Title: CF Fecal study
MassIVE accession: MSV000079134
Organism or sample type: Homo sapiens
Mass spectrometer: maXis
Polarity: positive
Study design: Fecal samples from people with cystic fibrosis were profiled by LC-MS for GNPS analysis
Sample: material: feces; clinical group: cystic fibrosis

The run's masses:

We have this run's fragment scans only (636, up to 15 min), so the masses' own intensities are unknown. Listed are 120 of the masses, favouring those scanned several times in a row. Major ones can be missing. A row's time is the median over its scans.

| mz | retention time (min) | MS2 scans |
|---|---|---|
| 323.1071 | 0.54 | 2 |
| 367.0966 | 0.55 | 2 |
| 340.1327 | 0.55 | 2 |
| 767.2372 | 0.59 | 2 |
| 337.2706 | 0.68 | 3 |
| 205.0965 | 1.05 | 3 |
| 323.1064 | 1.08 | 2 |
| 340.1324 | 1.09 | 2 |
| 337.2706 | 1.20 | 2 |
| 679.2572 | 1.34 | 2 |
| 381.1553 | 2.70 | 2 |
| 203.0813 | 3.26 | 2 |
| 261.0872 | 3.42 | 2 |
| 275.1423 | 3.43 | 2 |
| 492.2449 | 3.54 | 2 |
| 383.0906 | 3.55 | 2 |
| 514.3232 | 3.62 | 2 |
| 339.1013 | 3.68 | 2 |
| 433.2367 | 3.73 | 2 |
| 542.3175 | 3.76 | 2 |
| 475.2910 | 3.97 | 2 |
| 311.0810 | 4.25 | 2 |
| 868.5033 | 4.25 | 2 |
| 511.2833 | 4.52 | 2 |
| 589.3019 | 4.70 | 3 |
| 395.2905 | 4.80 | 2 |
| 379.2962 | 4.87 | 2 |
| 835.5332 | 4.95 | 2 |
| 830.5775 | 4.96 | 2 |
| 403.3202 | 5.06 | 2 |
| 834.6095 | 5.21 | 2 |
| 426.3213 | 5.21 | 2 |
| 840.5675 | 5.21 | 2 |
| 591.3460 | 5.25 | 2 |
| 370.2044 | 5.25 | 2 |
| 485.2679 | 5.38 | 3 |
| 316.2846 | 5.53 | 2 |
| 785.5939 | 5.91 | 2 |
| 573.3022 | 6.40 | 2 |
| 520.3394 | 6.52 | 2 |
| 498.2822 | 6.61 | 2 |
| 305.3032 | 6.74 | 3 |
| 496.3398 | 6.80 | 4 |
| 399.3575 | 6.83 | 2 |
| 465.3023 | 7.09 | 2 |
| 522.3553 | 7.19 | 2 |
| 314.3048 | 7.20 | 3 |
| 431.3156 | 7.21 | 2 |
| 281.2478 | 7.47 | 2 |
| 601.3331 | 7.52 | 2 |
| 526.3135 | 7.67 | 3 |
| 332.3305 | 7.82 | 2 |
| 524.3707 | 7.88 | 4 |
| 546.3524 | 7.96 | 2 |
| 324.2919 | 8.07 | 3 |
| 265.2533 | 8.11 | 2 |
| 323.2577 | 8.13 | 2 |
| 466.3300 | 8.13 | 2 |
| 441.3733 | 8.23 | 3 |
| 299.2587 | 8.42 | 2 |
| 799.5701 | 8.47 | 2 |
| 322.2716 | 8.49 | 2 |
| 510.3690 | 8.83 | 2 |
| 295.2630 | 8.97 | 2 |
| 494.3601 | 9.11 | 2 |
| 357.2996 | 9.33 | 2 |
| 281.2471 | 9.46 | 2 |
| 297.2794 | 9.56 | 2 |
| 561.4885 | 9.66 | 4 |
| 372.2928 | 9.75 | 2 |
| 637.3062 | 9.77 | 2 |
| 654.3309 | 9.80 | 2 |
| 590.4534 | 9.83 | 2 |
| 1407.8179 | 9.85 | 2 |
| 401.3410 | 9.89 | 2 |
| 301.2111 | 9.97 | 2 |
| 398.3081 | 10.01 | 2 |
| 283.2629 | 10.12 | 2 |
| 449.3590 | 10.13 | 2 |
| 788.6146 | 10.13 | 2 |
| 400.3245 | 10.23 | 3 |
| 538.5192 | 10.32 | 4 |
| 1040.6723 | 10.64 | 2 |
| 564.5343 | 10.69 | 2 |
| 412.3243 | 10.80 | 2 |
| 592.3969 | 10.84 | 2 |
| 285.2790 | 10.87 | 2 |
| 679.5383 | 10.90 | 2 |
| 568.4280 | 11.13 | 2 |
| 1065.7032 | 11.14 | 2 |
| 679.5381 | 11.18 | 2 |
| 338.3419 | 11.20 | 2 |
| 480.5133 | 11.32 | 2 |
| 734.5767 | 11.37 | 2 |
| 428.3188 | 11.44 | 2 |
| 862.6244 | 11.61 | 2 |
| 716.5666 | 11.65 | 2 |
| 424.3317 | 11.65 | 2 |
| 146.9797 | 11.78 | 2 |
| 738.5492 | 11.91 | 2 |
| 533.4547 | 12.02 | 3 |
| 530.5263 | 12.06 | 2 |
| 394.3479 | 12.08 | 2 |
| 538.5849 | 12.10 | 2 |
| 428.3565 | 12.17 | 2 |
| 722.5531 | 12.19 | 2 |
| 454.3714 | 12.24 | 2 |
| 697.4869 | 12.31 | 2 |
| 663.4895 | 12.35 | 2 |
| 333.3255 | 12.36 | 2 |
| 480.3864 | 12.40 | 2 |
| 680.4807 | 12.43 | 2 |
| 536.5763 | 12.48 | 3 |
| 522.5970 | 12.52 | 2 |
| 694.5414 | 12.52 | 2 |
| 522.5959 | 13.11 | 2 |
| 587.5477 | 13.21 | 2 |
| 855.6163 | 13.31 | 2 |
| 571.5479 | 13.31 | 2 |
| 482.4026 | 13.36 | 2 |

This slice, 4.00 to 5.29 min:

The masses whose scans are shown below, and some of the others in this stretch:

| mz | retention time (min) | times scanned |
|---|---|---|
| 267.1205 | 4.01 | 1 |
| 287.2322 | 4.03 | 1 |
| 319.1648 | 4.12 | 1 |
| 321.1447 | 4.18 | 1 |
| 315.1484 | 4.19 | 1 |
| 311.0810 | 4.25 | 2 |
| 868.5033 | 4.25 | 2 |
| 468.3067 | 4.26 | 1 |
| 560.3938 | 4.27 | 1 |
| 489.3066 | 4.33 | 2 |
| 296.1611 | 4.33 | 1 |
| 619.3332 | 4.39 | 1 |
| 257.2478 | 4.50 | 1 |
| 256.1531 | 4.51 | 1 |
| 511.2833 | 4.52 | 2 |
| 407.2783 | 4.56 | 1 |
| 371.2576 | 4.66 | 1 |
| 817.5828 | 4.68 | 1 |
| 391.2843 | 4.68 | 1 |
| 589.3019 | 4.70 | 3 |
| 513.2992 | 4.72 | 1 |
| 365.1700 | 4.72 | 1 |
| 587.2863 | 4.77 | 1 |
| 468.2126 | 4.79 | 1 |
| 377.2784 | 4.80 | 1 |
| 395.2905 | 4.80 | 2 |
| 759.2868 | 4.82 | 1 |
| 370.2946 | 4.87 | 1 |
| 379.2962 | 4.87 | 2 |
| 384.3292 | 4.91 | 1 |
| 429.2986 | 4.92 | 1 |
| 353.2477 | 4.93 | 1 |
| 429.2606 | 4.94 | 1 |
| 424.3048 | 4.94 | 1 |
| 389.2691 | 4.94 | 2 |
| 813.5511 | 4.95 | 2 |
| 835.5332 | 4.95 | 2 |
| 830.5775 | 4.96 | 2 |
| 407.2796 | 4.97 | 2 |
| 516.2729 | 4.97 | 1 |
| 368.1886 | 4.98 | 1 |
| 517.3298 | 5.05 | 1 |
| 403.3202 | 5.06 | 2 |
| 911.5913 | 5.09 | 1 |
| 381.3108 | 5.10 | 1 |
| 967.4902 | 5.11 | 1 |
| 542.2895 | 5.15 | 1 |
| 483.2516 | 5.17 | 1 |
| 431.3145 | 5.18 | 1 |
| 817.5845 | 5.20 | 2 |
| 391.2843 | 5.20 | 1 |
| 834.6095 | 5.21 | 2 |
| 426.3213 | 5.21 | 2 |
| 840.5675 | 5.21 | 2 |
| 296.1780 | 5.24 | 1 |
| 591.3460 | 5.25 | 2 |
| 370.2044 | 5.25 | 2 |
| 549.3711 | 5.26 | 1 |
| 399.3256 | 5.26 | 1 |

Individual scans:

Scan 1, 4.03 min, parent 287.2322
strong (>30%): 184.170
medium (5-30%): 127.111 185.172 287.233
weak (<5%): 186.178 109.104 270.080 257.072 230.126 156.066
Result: Likely carboxymethyl-dimethyl-[3-(octanoylamino)propyl]azanium, CCCCCCCC(=O)NCCC[N+](C)(C)CC(=O)[O-] (C15H30N2O3, [M+H]+). Confidence 0.82.
Structure candidates for C15H30N2O3 [M+H]+, most likely first:
0.82 carboxymethyl-dimethyl-[3-(octanoylamino)propyl]azanium, CCCCCCCC(=O)NCCC[N+](C)(C)CC(=O)[O-]
0.18 other
Fragment ions:
287.233: precursor
184.170: C11H22NO+ (*CCCNC(=O)CCCCCCC)
127.111: C8H15O+ (*C(=O)CCCCCCC)

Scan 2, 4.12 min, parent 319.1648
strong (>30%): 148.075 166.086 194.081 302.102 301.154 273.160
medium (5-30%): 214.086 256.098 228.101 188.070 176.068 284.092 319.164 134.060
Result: Likely formula C17H22N2O4 ([M+H]+, ion C17H23N2O4+). Confidence 0.80.
Fragment ions:
319.164: precursor
301.154: C17H21N2O3+
273.160: C16H21N2O2+
228.101: C14H14NO2+
214.086: C13H12NO2+
194.081: C10H12NO3+
188.070: C11H10NO2+
166.086: C9H12NO2+
148.075: C9H10NO+
134.060: C8H8NO+

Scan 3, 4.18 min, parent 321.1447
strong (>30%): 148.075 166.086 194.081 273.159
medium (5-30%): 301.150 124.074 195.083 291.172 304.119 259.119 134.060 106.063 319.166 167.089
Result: The ion is C16H21N2O5+. Confidence 0.92.
Fragment ions:
304.119: C16H18NO5+
259.119: C15H17NO3+•
194.081: C10H12NO3+
166.086: C9H12NO2+
148.075: C9H10NO+
134.060: C8H8NO+

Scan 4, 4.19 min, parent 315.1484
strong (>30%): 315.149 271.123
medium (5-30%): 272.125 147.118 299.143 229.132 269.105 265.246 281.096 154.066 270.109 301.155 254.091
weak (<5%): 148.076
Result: Ion formula probably C21H19N2O+. This scan alone may not settle the call.

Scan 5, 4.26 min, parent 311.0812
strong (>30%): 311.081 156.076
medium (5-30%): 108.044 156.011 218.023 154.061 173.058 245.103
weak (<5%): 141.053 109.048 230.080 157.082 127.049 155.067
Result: The ion is C12H15N4O4S+. Confidence 1.00. Class: Benzene and substituted derivatives.
Fragment ions:
311.081: precursor
245.103: C12H13N4O2+
218.023: C6H8N3O4S+
173.058: C9H7N3O+•
156.076: C6H10N3O2+
156.011: C6H6NO2S+
154.061: C6H8N3O2+
108.044: C6H6NO+

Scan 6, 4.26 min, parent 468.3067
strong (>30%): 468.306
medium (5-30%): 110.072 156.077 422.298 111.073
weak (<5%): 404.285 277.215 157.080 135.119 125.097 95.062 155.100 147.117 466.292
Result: Ion formula probably C24H42N3O6+. Confidence 0.84. Class: Carboxylic acids and derivatives.
Structure candidates for C24H41N3O6 [M+H]+, most likely first:
0.11 CCCCCCCCC1OOC(CCCCCCCC(=O)NC(Cc2cnc[nH]2)C(=O)O)O1 (in silico)
0.89 other
Fragment ions:
468.306: precursor
422.298: C23H40N3O4+
277.215: C18H29O2+
156.077: C6H10N3O2+
147.117: C11H15+
125.097: C8H13O+
110.072: C5H8N3+

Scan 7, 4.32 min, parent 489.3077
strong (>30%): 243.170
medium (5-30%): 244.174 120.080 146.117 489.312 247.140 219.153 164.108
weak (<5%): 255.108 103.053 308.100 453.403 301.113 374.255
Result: Likely formula C26H40N4O5 ([M+H]+, ion C26H41N4O5+). Confidence 0.90.
Structure candidates for C26H40N4O5 [M+H]+, most likely first:
0.17 COC(=O)C(CC(C)C)NC(=O)C1CCCN1C(=O)C(Cc1ccccc1)NC(=O)C(N)C(C)C (in silico)
0.83 other
Fragment ions:
255.108: C10H15N4O4+
247.140: C9H19N4O4+
243.170: C12H23N2O3+
146.117: C7H16NO2+
120.080: C8H10N+
103.053: C8H7+

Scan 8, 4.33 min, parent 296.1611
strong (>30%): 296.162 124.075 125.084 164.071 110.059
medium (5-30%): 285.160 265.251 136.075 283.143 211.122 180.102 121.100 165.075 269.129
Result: Low-mass fragments fit 121.100 C9H13+. No formula scored well. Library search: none.

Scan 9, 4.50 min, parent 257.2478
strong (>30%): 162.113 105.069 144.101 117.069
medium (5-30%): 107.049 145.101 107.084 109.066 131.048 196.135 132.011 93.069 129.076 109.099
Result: Ion formula probably C16H33O2+. Some main peaks are unassigned, so the spectrum may be mixed.

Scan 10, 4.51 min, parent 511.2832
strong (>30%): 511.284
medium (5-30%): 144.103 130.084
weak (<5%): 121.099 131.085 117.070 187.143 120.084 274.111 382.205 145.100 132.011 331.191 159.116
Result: Likely formula C26H42N2O6S ([M+H]+, ion C26H43N2O6S+). This scan alone may not settle the call. Confidence 0.71.
Structure candidates for C26H42N2O6S [M+H]+, most likely first:
0.25 Leukotriene d4 methyl ester, CCCCCC=CCC=CC=CC=CC(SCC(N)C(=O)NCC(=O)O)C(O)CCCC(=O)OC
0.75 other
Fragment ions:
511.284: precursor
382.205: C20H32NO4S+
331.191: C20H27O4+
274.111: C12H20NO4S+
187.143: C9H19N2O2+
159.116: C12H15+
145.100: C11H13+
144.103: C7H14NO2+
132.011: C4H6NO2S+
131.085: C10H11+
120.084: C5H14NS+
117.070: C9H9+

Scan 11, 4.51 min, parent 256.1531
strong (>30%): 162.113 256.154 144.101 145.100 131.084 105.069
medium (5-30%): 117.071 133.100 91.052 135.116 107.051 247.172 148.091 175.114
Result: Low-mass fragments fit 162.113 C7H16NO3+, 135.116 C10H15+, 105.069 C8H9+. No formula scored well. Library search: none.

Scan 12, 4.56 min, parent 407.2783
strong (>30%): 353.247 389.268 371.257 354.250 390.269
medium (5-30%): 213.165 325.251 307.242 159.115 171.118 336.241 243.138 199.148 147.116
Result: [M+H]+ of C24H38O5; best candidate, uncertain: 3-alpha-7-beta-12-keto, CC(CCC(=O)O)C1CCC2C3C(O)CC4CC(O)CCC4(C)C3CC(=O)C12C. Confidence 0.53. Class: Steroids and steroid derivatives. This scan alone may not settle the call.
Structure candidates for C24H38O5 [M+H]+, most likely first:
0.53 3-alpha-7-beta-12-keto, CC(CCC(=O)O)C1CCC2C3C(O)CC4CC(O)CCC4(C)C3CC(=O)C12C
0.04 3alpha,12beta-Dihydroxy-11-oxo-5beta-cholan-24-oic Acid, CC(CCC(=O)O)C1CCC2C3CCC4CC(O)CCC4(C)C3C(=O)C(O)C12C
0.04 CC(CCC(=O)O)C1CC(=O)C2C3CCC4CC(O)CCC4(C)C3CC(O)C12C
0.39 other
Fragment ions:
389.268: C24H37O4+
371.257: C24H35O3+
353.247: C24H33O2+
325.251: C23H33O+
307.242: C23H31+
199.148: C15H19+
147.116: C11H15+

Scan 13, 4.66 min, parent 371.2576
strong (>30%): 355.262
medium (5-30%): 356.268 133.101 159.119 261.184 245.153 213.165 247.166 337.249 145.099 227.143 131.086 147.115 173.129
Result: The ion is C24H35O3+. This scan alone may not settle the call.

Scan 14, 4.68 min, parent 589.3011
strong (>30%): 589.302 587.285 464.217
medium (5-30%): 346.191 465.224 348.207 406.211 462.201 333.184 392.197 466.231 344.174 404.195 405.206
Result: Likely formula C33H40N4O6 ([M+H]+, ion C33H41N4O6+). Confidence 0.97. Class: Tetrapyrroles and derivatives.
Structure candidates for C33H40N4O6 [M+H]+, most likely first:
0.11 CC=C1C(=Cc2[nH]c(C=C3N=C(CC4NC(=O)C(CC)=C4C)C(C)=C3CCC(=O)O)c(CCC(=O)O)c2C)NC(=O)C1C (in silico)
0.89 other
Fragment ions:
589.302: precursor
466.231: C26H32N3O5+
465.224: C26H31N3O5+•
464.217: C26H30N3O5+
462.201: C26H28N3O5+
406.211: C24H28N3O3+
405.206: C26H29O4+
404.195: C24H26N3O3+
392.197: C23H26N3O3+
348.207: C22H26N3O+
346.191: C22H24N3O+
344.174: C22H22N3O+
333.184: C23H25O2+

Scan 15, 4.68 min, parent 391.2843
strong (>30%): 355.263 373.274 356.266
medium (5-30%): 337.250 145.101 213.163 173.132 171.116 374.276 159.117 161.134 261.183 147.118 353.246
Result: [M+H-H2O]+ of C24H40O5; probably cholic acid, CC(CCC(=O)O)C1CCC2C3C(O)CC4CC(O)CCC4(C)C3CC(O)C12C or a near isomer. Confidence 0.75. Class: Steroids and steroid derivatives.
Structure candidates, most likely first:
0.36 cholic acid, CC(CCC(=O)O)C1CCC2C3C(O)CC4CC(O)CCC4(C)C3CC(O)C12C as [M+H-H2O]+
0.04 CC(CCC(=O)O)C1CCC2C3CCC4CC(O)CCC4(C)C34OC4CC12C as [M+H]+
0.04 3beta-Hydroxy-11-oxo-5beta-cholan-24-oic Acid, CC(CCC(=O)O)C1CCC2C3CCC4CC(O)CCC4(C)C3C(=O)CC12C as [M+H]+
0.04 CC(CCC(=O)O)C1CCC2C3C(O)CC4CC(O)CCC4(C)C3C(O)CC12C as [M+H-H2O]+
0.04 3alpha,12alpha,15alpha-Trihydroxy-5beta-cholan-24-oic Acid, CC(CCC(=O)O)C1CC(O)C2C3CCC4CC(O)CCC4(C)C3CC(O)C12C as [M+H-H2O]+
0.48 other
Fragment ions:
373.274: C24H37O3+
355.263: C24H35O2+
337.250: C24H33O+
261.183: C17H25O2+
213.163: C16H21+
173.132: C13H17+
171.116: C13H15+
159.117: C12H15+
145.101: C11H13+

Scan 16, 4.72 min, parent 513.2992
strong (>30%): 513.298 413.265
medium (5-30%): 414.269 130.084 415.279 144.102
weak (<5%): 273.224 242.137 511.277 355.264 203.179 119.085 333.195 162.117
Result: Low-mass fragments fit 144.102 C7H14NO2+, 119.085 C9H11+. No formula scored well. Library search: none.

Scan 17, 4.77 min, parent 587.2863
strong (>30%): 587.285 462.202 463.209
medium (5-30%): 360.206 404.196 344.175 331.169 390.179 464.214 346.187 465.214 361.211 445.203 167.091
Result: Likely formula C33H38N4O6 ([M+H]+, ion C33H39N4O6+). Confidence 0.88. Class: Tetrapyrroles and derivatives.
Structure candidates for C33H38N4O6 [M+H]+, most likely first:
0.12 C=CC1=C(C)C(=O)NC1=CC1=NC(=Cc2[nH]c(CC3NC(=O)C(CC)=C3C)c(C)c2CCC(=O)O)C(CCC(=O)O)=C1C (in silico)
0.88 other
Fragment ions:
587.285: precursor
462.202: C26H28N3O5+
445.203: C31H27NO2+•
404.196: C24H26N3O3+
390.179: C23H24N3O3+
360.206: C23H26N3O+
346.187: C19H26N2O4+•
344.175: C22H22N3O+
331.169: C23H23O2+
167.091: C6H15O5+

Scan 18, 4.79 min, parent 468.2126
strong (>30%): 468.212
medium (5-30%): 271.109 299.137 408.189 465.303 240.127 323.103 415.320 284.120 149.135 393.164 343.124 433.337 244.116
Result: Ion formula probably C25H30N3O6+. Confidence 0.52.
Fragment ions:
468.212: precursor
408.189: C23H26N3O4+
323.103: C18H15N2O4+
299.137: C17H19N2O3+
284.120: C21H16O+•
271.109: C18H13N3+•
244.116: C11H18NO5+

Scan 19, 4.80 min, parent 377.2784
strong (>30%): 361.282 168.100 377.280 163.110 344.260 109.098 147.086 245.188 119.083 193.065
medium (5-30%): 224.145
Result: Ion formula probably C22H37N2O3+. This scan alone may not settle the call.

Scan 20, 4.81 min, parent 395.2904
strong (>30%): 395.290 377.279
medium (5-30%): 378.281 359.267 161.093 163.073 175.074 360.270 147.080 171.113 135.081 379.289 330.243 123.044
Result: Ion formula probably C22H39N2O4+. This ion alone may not settle the call. Confidence 0.71.
Fragment ions:
395.290: precursor
377.279: C22H37N2O3+
330.243: C21H32NO2+
171.113: C8H15N2O2+
147.080: C10H11O+
135.081: C9H11O+
123.044: C7H7O2+

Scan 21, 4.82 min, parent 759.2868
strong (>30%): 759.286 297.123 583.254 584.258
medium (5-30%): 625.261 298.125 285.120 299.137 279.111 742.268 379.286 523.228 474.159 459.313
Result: Likely formula C39H42N4O12 ([M+H]+, ion C39H43N4O12+). Confidence 0.76. Class: Tetrapyrroles and derivatives.
Fragment ions:
759.286: precursor
584.258: C30H38N3O9+
583.254: C33H35N4O6+
474.159: C20H28NO12+
299.137: C17H19N2O3+
297.123: C17H17N2O3+
285.120: C13H19NO6+•
279.111: C17H15N2O2+

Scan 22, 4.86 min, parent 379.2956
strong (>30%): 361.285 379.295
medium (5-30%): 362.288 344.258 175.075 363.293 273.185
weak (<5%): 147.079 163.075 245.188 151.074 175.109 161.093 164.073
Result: Ion formula probably C22H39N2O3+. This scan alone may not settle the call. Confidence 0.78.
Fragment ions:
379.295: precursor
361.285: C22H37N2O2+
344.258: C22H34NO2+
175.075: C11H11O2+
163.075: C10H11O2+

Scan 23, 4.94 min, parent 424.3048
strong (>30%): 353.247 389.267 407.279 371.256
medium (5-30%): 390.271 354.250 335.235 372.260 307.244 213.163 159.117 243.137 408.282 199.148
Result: Likely 3-alpha-7-beta-12-keto, CC(CCC(=O)O)C1CCC2C3C(O)CC4CC(O)CCC4(C)C3CC(=O)C12C (C24H38O5, [M+NH4]+). Confidence 0.78. Class: Steroids and steroid derivatives.
Structure candidates for C24H38O5 [M+NH4]+, most likely first:
0.78 3-alpha-7-beta-12-keto, CC(CCC(=O)O)C1CCC2C3C(O)CC4CC(O)CCC4(C)C3CC(=O)C12C
0.22 other
Fragment ions:
407.279: C24H39O5+
389.267: C24H37O4+
371.256: C24H35O3+
353.247: C24H33O2+
335.235: C24H31O+
213.163: C16H21+
199.148: C15H19+
159.117: C12H15+

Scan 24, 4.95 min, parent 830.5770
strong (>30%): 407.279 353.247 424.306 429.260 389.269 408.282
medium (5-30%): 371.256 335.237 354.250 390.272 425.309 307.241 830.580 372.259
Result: Comes out with scan 23, and the two masses fit one molecule, C24H38O5, as [M+NH4]+ there and [2M+NH4]+ here. So this ion is probably C48H80NO10+.
Fragment ions:
830.580: precursor
424.306: C24H42NO5+
407.279: C24H39O5+
389.269: C24H37O4+
371.256: C24H35O3+
353.247: C24H33O2+
335.237: C24H31O+
307.241: C23H31+

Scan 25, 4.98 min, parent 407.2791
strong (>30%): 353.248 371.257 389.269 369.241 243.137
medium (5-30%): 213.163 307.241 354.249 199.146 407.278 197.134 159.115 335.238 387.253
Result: Elutes with scan 23, and together they fit one molecule, C24H38O5, as [M+NH4]+ there and [M+H]+ here. Level 3: C24H38O5 | [M+H]+ | 3-alpha-7-beta-12-keto or isomer | CC(CCC(=O)O)C1CCC2C3C(O)CC4CC(O)CCC4(C)C3CC(=O)C12C. Class: Lipids and lipid-like molecules > Steroids and steroid derivatives.
Fragment ions:
407.278: precursor
389.269: C24H37O4+
371.257: C24H35O3+
353.248: C24H33O2+
335.238: C24H31O+
307.241: C23H31+
213.163: C16H21+

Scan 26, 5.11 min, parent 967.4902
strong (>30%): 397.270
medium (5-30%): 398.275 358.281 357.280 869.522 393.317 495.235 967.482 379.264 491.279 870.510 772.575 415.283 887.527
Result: The ion is C48H80NaO14S2+. Confidence 1.00.
Fragment ions:
967.482: precursor
887.527: C48H80NaO11S+
869.522: C48H78NaO10S+
397.270: C24H38NaO3+

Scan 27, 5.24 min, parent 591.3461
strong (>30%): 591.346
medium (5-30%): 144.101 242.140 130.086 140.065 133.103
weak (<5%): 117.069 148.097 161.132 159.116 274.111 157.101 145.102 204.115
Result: Low-mass fragments fit 161.132 C12H17+, 159.116 C12H15+, 157.101 C12H13+, 148.097 C6H14NO3+, 130.086 C6H12NO2+, 117.069 C9H9+. No formula scored well. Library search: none.

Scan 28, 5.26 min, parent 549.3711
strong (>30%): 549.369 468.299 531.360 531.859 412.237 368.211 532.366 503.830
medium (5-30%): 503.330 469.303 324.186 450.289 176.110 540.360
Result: Mass differences fit H2O to 531.360, C2H6O to 503.330. No formula scored well. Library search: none.

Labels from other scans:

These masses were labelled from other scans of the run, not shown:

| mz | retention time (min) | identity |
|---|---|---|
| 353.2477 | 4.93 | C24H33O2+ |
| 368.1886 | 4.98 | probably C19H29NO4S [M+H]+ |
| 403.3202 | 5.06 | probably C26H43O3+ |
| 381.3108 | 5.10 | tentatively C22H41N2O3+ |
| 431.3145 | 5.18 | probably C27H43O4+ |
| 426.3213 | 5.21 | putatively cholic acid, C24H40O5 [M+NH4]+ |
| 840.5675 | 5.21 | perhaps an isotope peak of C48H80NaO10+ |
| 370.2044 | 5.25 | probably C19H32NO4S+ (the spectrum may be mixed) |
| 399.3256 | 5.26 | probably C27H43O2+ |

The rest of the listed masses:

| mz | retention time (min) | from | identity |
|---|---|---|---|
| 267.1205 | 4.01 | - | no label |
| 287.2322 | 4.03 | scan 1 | likely carboxymethyl-dimethyl-[3-(octanoylamino)propyl]azanium, C15H30N2O3 [M+H]+, usually a lab contaminant |
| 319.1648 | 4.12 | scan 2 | probably C17H22N2O4 [M+H]+ |
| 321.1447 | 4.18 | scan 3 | C16H21N2O5+ |
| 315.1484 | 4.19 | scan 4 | tentatively C21H19N2O+ |
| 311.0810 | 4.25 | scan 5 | C12H15N4O4S+ |
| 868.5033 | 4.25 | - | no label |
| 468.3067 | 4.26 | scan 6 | tentatively C24H42N3O6+ |
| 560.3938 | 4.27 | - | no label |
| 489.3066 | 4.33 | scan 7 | probably C26H40N4O5 [M+H]+ |
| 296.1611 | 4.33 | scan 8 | no label |
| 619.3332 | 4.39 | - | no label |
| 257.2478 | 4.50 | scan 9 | tentatively C16H33O2+ (the spectrum may be mixed) |
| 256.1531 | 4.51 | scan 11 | no label |
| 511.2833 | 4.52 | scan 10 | probably C26H42N2O6S [M+H]+ |
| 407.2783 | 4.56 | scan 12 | tentatively 3-alpha-7-beta-12-keto, C24H38O5 [M+H]+ |
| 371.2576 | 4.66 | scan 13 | probably C24H35O3+ |
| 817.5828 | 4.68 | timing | probably [2M+H]+ of the molecule that gives 391.2843 (likely cholic acid or an isomer) |
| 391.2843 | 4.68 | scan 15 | likely cholic acid or an isomer, C24H40O5 [M+H-H2O]+ |
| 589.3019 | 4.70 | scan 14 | probably C33H40N4O6 [M+H]+ |
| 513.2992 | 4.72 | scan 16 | no label |
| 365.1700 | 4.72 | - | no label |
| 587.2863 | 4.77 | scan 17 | probably C33H38N4O6 [M+H]+ |
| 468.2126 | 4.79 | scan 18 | tentatively C25H30N3O6+ |
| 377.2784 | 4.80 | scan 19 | tentatively C22H37N2O3+ |
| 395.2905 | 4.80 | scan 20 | tentatively C22H39N2O4+ |
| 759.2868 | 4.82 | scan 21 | probably C39H42N4O12 [M+H]+ |
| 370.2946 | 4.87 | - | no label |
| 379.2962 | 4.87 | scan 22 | tentatively C22H39N2O3+ |
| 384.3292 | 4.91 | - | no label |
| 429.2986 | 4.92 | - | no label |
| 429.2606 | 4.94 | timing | probably [M+Na]+ of the molecule that gives 424.3048 (likely 3-alpha-7-beta-12-keto) |
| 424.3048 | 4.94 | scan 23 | likely 3-alpha-7-beta-12-keto, C24H38O5 [M+NH4]+ |
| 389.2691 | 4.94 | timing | probably [M+H-H2O]+ of the molecule that gives 424.3048 (likely 3-alpha-7-beta-12-keto) |
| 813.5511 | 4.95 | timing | probably [2M+H]+ of the molecule that gives 424.3048 (likely 3-alpha-7-beta-12-keto) |
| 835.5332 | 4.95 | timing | probably [2M+Na]+ of the molecule that gives 424.3048 (likely 3-alpha-7-beta-12-keto) |
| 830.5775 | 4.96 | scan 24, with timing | probably [2M+NH4]+ of the molecule that gives 424.3048 (likely 3-alpha-7-beta-12-keto) |
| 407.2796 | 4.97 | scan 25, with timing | probably [M+H]+ of the molecule that gives 424.3048 (likely 3-alpha-7-beta-12-keto) |
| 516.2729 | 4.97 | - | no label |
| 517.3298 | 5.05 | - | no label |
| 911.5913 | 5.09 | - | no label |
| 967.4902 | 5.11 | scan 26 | C48H80NaO14S2+ |
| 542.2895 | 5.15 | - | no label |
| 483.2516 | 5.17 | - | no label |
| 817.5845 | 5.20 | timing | probably [2M+H]+ of the molecule that gives 426.3213 (putatively cholic acid) |
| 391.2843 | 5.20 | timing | probably [M+H-H2O]+ of the molecule that gives 426.3213 (putatively cholic acid) |
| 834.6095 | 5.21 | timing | probably [2M+NH4]+ of the molecule that gives 426.3213 (putatively cholic acid) |
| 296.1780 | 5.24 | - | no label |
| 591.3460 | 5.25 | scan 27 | no label |
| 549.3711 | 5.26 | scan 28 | no label |

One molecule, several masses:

- At 4.68 min, 2 masses probably come from one molecule, likely cholic acid or an isomer (C24H40O5): 391.2843 [M+H-H2O]+ and 817.5828 [2M+H]+.
- At 4.94 min, 7 masses probably come from one molecule, likely 3-alpha-7-beta-12-keto (C24H38O5): 424.3048 [M+NH4]+, 407.2796 [M+H]+, 429.2606 [M+Na]+, 389.2691 [M+H-H2O]+, 813.5511 [2M+H]+, 835.5332 [2M+Na]+ and 830.5775 [2M+NH4]+.
- At 5.21 min, 4 masses probably come from one molecule, putatively cholic acid (C24H40O5): 426.3213 [M+NH4]+, 391.2843 [M+H-H2O]+, 817.5845 [2M+H]+ and 834.6095 [2M+NH4]+.